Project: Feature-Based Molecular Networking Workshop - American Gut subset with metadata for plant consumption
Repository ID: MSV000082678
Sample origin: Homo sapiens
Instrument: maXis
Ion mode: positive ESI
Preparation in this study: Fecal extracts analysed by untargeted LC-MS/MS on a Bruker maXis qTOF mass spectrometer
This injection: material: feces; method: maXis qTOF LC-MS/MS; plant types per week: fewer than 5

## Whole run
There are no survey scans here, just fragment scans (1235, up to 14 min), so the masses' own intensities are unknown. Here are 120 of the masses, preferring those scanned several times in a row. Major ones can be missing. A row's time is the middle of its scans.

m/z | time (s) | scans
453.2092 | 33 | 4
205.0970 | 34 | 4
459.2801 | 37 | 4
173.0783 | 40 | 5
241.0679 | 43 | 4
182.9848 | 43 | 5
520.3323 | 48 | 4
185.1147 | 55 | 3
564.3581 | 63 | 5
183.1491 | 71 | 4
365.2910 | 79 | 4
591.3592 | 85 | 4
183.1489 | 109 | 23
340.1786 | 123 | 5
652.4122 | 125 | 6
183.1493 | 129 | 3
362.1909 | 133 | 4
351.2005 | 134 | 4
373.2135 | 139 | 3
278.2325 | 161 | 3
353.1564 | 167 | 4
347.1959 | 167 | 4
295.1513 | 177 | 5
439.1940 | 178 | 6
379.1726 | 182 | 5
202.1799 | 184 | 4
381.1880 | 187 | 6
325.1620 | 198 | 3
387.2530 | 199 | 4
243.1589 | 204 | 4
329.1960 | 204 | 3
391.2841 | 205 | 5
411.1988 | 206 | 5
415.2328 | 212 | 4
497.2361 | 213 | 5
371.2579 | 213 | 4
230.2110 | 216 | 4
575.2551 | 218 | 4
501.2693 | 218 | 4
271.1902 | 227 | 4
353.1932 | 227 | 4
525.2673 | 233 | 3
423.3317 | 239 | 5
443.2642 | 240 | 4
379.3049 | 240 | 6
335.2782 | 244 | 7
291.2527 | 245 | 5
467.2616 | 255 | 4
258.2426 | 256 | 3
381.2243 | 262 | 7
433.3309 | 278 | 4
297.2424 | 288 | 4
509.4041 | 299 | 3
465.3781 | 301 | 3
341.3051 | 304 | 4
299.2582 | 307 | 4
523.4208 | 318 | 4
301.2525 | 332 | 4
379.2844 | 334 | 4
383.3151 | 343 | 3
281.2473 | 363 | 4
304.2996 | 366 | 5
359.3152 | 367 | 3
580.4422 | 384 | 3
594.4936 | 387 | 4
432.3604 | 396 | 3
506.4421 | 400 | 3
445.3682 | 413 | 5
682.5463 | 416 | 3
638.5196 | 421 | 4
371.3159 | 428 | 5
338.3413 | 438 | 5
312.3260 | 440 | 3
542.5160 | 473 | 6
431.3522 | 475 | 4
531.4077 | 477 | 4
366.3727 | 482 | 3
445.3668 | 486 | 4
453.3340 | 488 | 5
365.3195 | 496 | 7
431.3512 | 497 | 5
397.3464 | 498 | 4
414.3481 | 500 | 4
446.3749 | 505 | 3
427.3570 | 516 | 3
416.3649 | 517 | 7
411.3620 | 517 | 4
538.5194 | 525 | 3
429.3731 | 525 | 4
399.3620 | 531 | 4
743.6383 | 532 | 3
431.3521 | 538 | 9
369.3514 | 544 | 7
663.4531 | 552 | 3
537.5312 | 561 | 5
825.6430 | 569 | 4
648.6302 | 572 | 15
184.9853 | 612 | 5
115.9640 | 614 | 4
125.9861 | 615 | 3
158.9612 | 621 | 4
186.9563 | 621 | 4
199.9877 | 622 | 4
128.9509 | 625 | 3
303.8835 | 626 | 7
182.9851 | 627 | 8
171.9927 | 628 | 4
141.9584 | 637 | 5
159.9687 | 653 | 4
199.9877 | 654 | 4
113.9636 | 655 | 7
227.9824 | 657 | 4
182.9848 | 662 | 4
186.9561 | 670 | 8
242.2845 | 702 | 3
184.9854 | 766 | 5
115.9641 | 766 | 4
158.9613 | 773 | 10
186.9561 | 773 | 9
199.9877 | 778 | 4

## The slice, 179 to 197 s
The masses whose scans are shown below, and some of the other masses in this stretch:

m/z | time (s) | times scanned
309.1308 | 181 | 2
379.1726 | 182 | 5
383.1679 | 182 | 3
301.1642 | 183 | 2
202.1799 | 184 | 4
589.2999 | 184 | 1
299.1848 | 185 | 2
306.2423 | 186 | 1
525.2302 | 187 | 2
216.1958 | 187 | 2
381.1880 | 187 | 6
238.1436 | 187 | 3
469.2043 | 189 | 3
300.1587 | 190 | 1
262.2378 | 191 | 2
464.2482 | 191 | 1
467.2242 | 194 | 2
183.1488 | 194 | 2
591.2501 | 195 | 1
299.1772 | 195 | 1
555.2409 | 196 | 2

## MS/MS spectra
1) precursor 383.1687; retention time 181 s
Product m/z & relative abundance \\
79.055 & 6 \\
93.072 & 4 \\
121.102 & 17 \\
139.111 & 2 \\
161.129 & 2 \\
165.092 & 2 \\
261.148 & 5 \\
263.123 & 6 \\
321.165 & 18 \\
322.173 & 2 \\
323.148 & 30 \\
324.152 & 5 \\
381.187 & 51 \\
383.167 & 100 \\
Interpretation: Neutral losses: C2H4O2 to 323.148. Low-mass fragments fit 121.102 C9H13+. No confident formula. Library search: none.

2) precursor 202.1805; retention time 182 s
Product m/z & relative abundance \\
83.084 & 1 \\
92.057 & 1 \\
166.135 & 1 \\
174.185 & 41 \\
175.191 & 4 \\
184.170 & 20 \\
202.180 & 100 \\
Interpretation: C11H24NO2+; most likely C11H23NO2 as [M+H]+. No structure assigned. (p = 0.97).
Peak formulas, by exact mass:
- 174.185 C10H24NO+ loss of CO
- 184.170 C11H22NO+ loss of H2O
- 202.180 C11H24NO2+ precursor
Candidates for C11H23NO2 [M+H]+, with the chance of each:
- CCCCCCCCN(C=O)CCO (in silico) 18%
- not listed 82%

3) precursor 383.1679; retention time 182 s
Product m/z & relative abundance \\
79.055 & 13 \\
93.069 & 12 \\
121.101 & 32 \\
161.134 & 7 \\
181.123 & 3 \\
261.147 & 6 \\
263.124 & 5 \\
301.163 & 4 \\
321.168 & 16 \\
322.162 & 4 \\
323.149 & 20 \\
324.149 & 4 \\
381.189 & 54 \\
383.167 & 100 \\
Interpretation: C17H28NaO8+; most likely C17H28O8 as [M+Na]+. No structure assigned. (p = 0.96).
Peak formulas, by exact mass:
- 79.055 C6H7+
- 93.069 C7H9+
- 121.101 C9H13+
- 181.123 C11H17O2+
- 321.168 C16H26NaO5+ loss of CH2O3
- 323.149 C17H23O6+
- 383.167 C17H28NaO8+ precursor
Candidates for C17H28O8 [M+Na]+, with the chance of each:
- 4,6,8-triacetyloxynonan-2-yl acetate, CC(=O)OC(C)CC(CC(CC(C)OC(C)=O)OC(C)=O)OC(C)=O 25%
- [5-acetyloxy-3,3-bis(2-acetyloxyethyl)pentyl] acetate, CC(=O)OCCC(CCOC(C)=O)(CCOC(C)=O)CCOC(C)=O 23%
- [(2R,3R,4R,5S)-3,4,5-triacetyloxynonan-2-yl] acetate, CCCCC(OC(C)=O)C(OC(C)=O)C(OC(C)=O)C(C)OC(C)=O 8%
- not listed 44%

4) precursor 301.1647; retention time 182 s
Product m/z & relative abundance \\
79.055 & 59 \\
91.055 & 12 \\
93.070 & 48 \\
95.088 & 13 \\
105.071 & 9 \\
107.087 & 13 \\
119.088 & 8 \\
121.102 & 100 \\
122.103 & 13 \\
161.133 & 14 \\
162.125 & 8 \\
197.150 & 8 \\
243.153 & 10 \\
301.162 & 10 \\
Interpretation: Neutral losses: C6H12O6 to 121.102. Low-mass fragments fit 161.133 C12H17+, 121.102 C9H13+, 93.070 C7H9+. No confident formula. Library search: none.

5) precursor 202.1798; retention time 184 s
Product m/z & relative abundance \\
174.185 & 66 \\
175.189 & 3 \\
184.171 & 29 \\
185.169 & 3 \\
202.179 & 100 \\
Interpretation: C11H24NO2+; most likely C11H23NO2 as [M+H]+. No structure assigned. A better scan would help confirm this. (p = 0.89).
Peak formulas, by exact mass:
- 174.185 C10H24NO+ loss of CO
- 202.179 C11H24NO2+ precursor
Candidates for C11H23NO2 [M+H]+, with the chance of each:
- 11-aminoundecanoicacid, NCCCCCCCCCCC(=O)O 27%
- not listed 73%

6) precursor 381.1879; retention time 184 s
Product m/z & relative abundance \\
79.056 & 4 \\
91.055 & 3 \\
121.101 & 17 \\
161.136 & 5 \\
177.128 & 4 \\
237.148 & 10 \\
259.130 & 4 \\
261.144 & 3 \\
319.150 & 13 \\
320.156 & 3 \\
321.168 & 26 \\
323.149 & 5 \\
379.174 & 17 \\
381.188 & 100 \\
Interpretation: C18H30NaO7+; most likely C18H30O7 as [M+Na]+. No structure assigned. (p = 0.97).
Peak formulas, by exact mass:
- 91.055 C7H7+
- 121.101 C9H13+
- 177.128 C12H17O+
- 237.148 C14H21O3+
- 259.130 C14H20NaO3+
- 321.168 C16H26NaO5+ loss of C2H4O2
- 381.188 C18H30NaO7+ precursor
Candidates for C18H30O7 [M+Na]+, with the chance of each:
- 2-[6-(2,4-diacetyloxybutyl)-3-methyloxan-2-yl]ethyl acetate, CC(=O)OCCC(CC1CCC(C)C(CCOC(C)=O)O1)OC(C)=O 16%
- not listed 84%

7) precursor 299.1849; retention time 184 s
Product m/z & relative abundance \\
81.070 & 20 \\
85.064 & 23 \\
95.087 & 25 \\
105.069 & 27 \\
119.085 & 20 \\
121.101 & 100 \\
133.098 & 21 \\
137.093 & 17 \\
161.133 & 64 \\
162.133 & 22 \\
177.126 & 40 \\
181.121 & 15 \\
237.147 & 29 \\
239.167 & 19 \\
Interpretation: Composition C16H27O5+; not identified further. (p = 0.92).
Peak formulas, by exact mass:
- 81.070 C6H9+
- 85.064 C5H9O+
- 105.069 C8H9+
- 119.085 C9H11+
- 121.101 C9H13+
- 161.133 C12H17+
Candidates for C16H26O5 [M+H]+, with the chance of each:
- COC1OC(OC(C)=O)C23OCCC2C(C)CCC3C1C 6%
- COC1OC2OC3(C)OC24C(CC3O)C(C)CCC4C1C 4%
- not listed 90%

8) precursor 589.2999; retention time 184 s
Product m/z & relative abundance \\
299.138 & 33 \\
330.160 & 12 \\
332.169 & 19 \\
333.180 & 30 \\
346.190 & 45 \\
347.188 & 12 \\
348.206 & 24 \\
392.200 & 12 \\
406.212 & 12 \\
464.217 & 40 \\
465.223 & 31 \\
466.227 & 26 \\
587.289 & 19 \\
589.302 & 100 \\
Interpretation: Best ion formula, uncertain: C33H41N4O6+. The call may need more than this one scan. (p = 0.52).
Peak formulas, by exact mass:
- 299.138 C17H19N2O3+
- 330.160 C21H20N3O+
- 332.169 C13H24N4O6+•
- 333.180 C18H25N2O4+
- 346.190 C19H26N2O4+•
- 347.188 C23H25NO2+•
- 348.206 C19H28N2O4+•
- 406.212 C24H28N3O3+
- 464.217 C26H30N3O5+
- 589.302 C33H41N4O6+ precursor
Candidates for C33H40N4O6 [M+H]+, with the chance of each:
- C=CC1=C(C)C(Cc2[nH]c(Cc3[nH]c(CC4NC(=O)C(C)=C4C=C)c(C)c3CCC(=O)O)c(CCC(=O)O)c2C)NC1=O 10%
- not listed 90%

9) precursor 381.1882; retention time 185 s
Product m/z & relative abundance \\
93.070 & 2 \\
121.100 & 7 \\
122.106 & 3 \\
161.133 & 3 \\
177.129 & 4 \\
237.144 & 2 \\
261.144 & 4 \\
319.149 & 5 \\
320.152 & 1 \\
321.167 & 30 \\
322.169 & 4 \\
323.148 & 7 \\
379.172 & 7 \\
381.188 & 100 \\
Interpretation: C18H30NaO7+; most likely C18H30O7 as [M+Na]+. No structure assigned. (p = 0.96).
Peak formulas, by exact mass:
- 93.070 C7H9+
- 121.100 C9H13+
- 161.133 C12H17+
- 321.167 C16H26NaO5+ loss of C2H4O2
- 381.188 C18H30NaO7+ precursor
Candidates for C18H30O7 [M+Na]+, with the chance of each:
- 2-[6-(2,4-diacetyloxybutyl)-3-methyloxan-2-yl]ethyl acetate, CC(=O)OCCC(CC1CCC(C)C(CCOC(C)=O)O1)OC(C)=O 16%
- not listed 84%

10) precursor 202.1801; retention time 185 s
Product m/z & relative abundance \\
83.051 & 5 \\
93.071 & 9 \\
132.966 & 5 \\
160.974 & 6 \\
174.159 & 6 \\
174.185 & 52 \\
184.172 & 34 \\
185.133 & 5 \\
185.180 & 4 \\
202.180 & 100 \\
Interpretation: C11H24NO2+; most likely C11H23NO2 as [M+H]+. No structure assigned.

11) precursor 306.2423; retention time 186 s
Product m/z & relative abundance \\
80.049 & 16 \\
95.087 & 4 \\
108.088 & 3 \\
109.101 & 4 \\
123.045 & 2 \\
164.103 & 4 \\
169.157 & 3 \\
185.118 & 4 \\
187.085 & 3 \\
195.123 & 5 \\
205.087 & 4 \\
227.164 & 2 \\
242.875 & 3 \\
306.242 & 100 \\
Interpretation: Composition C19H32NO2+; not identified further.

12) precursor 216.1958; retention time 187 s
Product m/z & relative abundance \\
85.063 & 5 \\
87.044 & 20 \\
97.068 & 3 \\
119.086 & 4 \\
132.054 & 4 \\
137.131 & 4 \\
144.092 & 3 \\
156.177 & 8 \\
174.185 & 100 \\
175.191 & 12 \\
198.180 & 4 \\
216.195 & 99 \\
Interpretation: Best ion formula, uncertain: C12H26NO2+. The call may need more than this one scan. (p = 0.69).
Peak formulas, by exact mass:
- 87.044 C4H7O2+
- 174.185 C10H24NO+ loss of C2H2O
- 216.195 C12H26NO2+ precursor

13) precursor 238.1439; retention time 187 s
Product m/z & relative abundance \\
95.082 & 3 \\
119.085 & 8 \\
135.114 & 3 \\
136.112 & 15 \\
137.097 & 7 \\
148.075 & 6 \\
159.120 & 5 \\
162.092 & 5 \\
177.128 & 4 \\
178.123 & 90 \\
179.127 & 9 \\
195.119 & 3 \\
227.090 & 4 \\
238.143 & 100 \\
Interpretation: C13H20NO3+; most likely C13H19NO3 as [M+H]+. No structure assigned. (p = 0.83).
Peak formulas, by exact mass:
- 119.085 C9H11+
- 136.112 C9H14N+
- 137.097 C9H13O+
- 148.075 C9H10NO+ loss of C4H10O2
- 162.092 C10H12NO+ loss of C3H8O2
- 177.128 C12H17O+ loss of CH3NO2
- 178.123 C11H16NO+ loss of C2H4O2
- 238.143 C13H20NO3+ precursor

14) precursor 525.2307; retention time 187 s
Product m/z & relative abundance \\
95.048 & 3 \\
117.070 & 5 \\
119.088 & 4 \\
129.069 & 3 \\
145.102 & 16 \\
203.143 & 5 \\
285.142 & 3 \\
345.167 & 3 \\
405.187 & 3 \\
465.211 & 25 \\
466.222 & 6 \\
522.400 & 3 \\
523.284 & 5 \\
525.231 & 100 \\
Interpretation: Best ion formula, uncertain: C24H38NaO11+. (p = 0.80).
Peak formulas, by exact mass:
- 95.048 C6H7O+
- 117.070 C9H9+
- 129.069 C10H9+
- 145.102 C11H13+
- 203.143 C14H19O+
- 345.167 C18H26NaO5+
- 405.187 C20H30NaO7+
- 525.231 C24H38NaO11+ precursor

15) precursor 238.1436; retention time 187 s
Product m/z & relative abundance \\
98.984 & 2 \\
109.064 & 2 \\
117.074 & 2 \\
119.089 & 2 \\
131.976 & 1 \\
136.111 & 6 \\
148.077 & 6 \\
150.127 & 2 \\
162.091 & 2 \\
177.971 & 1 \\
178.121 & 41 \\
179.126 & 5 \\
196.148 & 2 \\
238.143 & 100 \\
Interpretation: Composition C13H20NO3+; not identified further. A better scan would help confirm this.

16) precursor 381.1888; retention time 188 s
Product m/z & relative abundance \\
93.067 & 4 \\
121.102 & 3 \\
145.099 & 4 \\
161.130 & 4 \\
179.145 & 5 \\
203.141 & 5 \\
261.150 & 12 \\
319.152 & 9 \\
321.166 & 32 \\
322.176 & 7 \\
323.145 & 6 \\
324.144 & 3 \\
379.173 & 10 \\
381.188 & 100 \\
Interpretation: C18H30NaO7+; most likely C18H30O7 as [M+Na]+. No structure assigned. A better scan would help confirm this. (p = 0.91).
Peak formulas, by exact mass:
- 121.102 C9H13+
- 203.141 C12H20NaO+
- 319.152 C16H24NaO5+ loss of C2H6O2
- 321.166 C16H26NaO5+ loss of C2H4O2
- 322.176 C18H26O5+•
- 381.188 C18H30NaO7+ precursor
Candidates for C18H30O7 [M+Na]+, with the chance of each:
- 2-[6-(2,4-diacetyloxybutyl)-3-methyloxan-2-yl]ethyl acetate, CC(=O)OCCC(CC1CCC(C)C(CCOC(C)=O)O1)OC(C)=O 14%
- not listed 86%

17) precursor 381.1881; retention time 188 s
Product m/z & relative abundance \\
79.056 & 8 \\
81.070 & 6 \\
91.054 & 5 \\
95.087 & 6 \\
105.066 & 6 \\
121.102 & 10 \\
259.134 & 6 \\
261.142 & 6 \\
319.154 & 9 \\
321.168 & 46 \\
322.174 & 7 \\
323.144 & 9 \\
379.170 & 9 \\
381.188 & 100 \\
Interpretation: Best ion formula, uncertain: C18H30NaO7+.

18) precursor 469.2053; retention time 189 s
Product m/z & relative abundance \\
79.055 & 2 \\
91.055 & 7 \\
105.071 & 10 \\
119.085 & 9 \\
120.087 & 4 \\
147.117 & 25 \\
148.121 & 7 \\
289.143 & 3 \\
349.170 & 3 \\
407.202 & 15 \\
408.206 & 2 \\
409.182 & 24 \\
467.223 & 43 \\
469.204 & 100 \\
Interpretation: Low-mass fragments fit 147.117 C11H15+, 119.085 C9H11+. No confident formula. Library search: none.

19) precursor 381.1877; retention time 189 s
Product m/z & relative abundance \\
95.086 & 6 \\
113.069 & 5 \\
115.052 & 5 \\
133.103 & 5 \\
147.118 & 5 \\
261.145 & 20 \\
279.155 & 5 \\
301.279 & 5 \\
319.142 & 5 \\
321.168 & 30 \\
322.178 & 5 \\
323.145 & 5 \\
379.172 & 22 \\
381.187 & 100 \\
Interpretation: Best ion formula, uncertain: C18H30NaO7+. (p = 0.57).
Peak formulas, by exact mass:
- 95.086 C7H11+
- 261.145 C14H22NaO3+
- 321.168 C16H26NaO5+ loss of C2H4O2
- 322.178 C18H26O5+•
- 381.187 C18H30NaO7+ precursor

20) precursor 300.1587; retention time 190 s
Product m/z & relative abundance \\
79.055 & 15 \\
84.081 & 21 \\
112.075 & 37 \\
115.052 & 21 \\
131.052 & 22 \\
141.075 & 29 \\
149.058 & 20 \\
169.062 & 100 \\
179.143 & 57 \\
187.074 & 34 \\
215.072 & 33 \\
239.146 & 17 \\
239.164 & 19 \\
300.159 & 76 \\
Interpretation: Best ion formula, uncertain: C18H22NO3+.

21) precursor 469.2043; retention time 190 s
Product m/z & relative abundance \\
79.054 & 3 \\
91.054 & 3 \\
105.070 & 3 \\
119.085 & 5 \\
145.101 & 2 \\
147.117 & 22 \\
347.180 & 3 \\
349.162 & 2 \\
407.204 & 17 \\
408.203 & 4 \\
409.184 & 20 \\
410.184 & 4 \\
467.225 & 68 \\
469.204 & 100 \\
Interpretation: Neutral losses: C2H4O2 to 409.184. Low-mass fragments fit 147.117 C11H15+, 119.085 C9H11+. No confident formula. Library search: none.

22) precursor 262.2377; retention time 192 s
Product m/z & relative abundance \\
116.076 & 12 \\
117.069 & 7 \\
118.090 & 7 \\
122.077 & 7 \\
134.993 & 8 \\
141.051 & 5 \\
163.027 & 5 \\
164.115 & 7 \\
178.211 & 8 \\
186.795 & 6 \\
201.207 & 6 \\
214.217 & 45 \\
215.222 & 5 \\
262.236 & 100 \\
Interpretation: Composition C14H32NO3+; not identified further. A better scan would help confirm this.

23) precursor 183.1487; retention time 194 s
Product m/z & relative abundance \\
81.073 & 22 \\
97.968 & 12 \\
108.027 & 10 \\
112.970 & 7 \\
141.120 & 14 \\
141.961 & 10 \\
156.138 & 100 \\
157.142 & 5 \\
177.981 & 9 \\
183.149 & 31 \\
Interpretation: C10H19N2O+; most likely C10H18N2O as [M+H]+. No structure assigned. A better scan would help confirm this. (p = 0.73).
Peak formulas, by exact mass:
- 156.138 C9H18NO+ loss of HCN
- 183.149 C10H19N2O+ precursor

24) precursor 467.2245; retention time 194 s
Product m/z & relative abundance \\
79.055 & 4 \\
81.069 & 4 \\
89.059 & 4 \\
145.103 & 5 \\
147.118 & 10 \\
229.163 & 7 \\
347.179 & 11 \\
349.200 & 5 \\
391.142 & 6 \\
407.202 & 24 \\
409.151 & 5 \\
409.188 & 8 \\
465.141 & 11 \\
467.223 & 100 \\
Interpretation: Best ion formula, uncertain: C22H36NaO9+.

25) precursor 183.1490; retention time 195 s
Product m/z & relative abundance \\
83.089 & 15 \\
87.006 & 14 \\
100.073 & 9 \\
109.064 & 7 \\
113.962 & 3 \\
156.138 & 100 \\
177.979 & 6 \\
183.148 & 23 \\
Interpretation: C10H19N2O+; most likely C10H18N2O as [M+H]+. No structure assigned. (p = 0.78).
Peak formulas, by exact mass:
- 109.064 C7H9O+ loss of C3H10N2
- 156.138 C9H18NO+ loss of HCN
- 183.148 C10H19N2O+ precursor

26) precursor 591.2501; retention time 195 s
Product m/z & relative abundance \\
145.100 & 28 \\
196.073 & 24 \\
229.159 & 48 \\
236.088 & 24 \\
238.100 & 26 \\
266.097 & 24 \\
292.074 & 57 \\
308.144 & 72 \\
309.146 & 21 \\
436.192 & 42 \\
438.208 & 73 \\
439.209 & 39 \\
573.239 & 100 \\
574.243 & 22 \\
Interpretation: Best ion formula, uncertain: C33H36FN2O7+. This ion alone may not settle the call. (p = 0.69).
Peak formulas, by exact mass:
- 196.073 C10H12O4+•
- 238.100 C13H15FO3+•
- 438.208 C26H29FNO4+
- 573.239 C33H34FN2O6+ loss of H2O

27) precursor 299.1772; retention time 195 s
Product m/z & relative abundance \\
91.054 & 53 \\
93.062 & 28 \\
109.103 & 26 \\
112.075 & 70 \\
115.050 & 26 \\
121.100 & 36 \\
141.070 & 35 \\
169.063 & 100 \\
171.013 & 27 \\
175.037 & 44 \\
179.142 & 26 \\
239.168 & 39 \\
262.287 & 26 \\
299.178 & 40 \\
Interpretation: Low-mass fragments fit 141.070 C11H9+, 115.050 C4H7N2O2+, 91.054 C7H7+. Often a marker: 91.054 (benzyl or tropylium); isomers are possible. No confident formula. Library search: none.

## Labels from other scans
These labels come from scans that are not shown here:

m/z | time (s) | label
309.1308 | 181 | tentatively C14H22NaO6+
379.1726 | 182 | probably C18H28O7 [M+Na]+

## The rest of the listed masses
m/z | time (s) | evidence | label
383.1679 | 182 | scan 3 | probably C17H28O8 [M+Na]+
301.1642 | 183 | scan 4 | unknown
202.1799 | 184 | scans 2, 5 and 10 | probably C11H23NO2 [M+H]+
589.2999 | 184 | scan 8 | tentatively C33H41N4O6+
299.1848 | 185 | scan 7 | C16H27O5+
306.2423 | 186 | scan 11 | probably C19H32NO2+
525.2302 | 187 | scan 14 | tentatively C24H38NaO11+
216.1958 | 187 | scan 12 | tentatively C12H26NO2+
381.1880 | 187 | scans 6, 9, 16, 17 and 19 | probably C18H30O7 [M+Na]+
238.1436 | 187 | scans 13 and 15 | probably C13H19NO3 [M+H]+
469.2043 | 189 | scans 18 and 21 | unknown
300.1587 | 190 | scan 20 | tentatively C18H22NO3+
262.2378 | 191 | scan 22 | probably C14H32NO3+
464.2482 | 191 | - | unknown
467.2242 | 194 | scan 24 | tentatively C22H36NaO9+
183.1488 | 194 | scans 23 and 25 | probably C10H18N2O [M+H]+
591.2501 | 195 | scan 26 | tentatively C33H36FN2O7+
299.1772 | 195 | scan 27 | unknown
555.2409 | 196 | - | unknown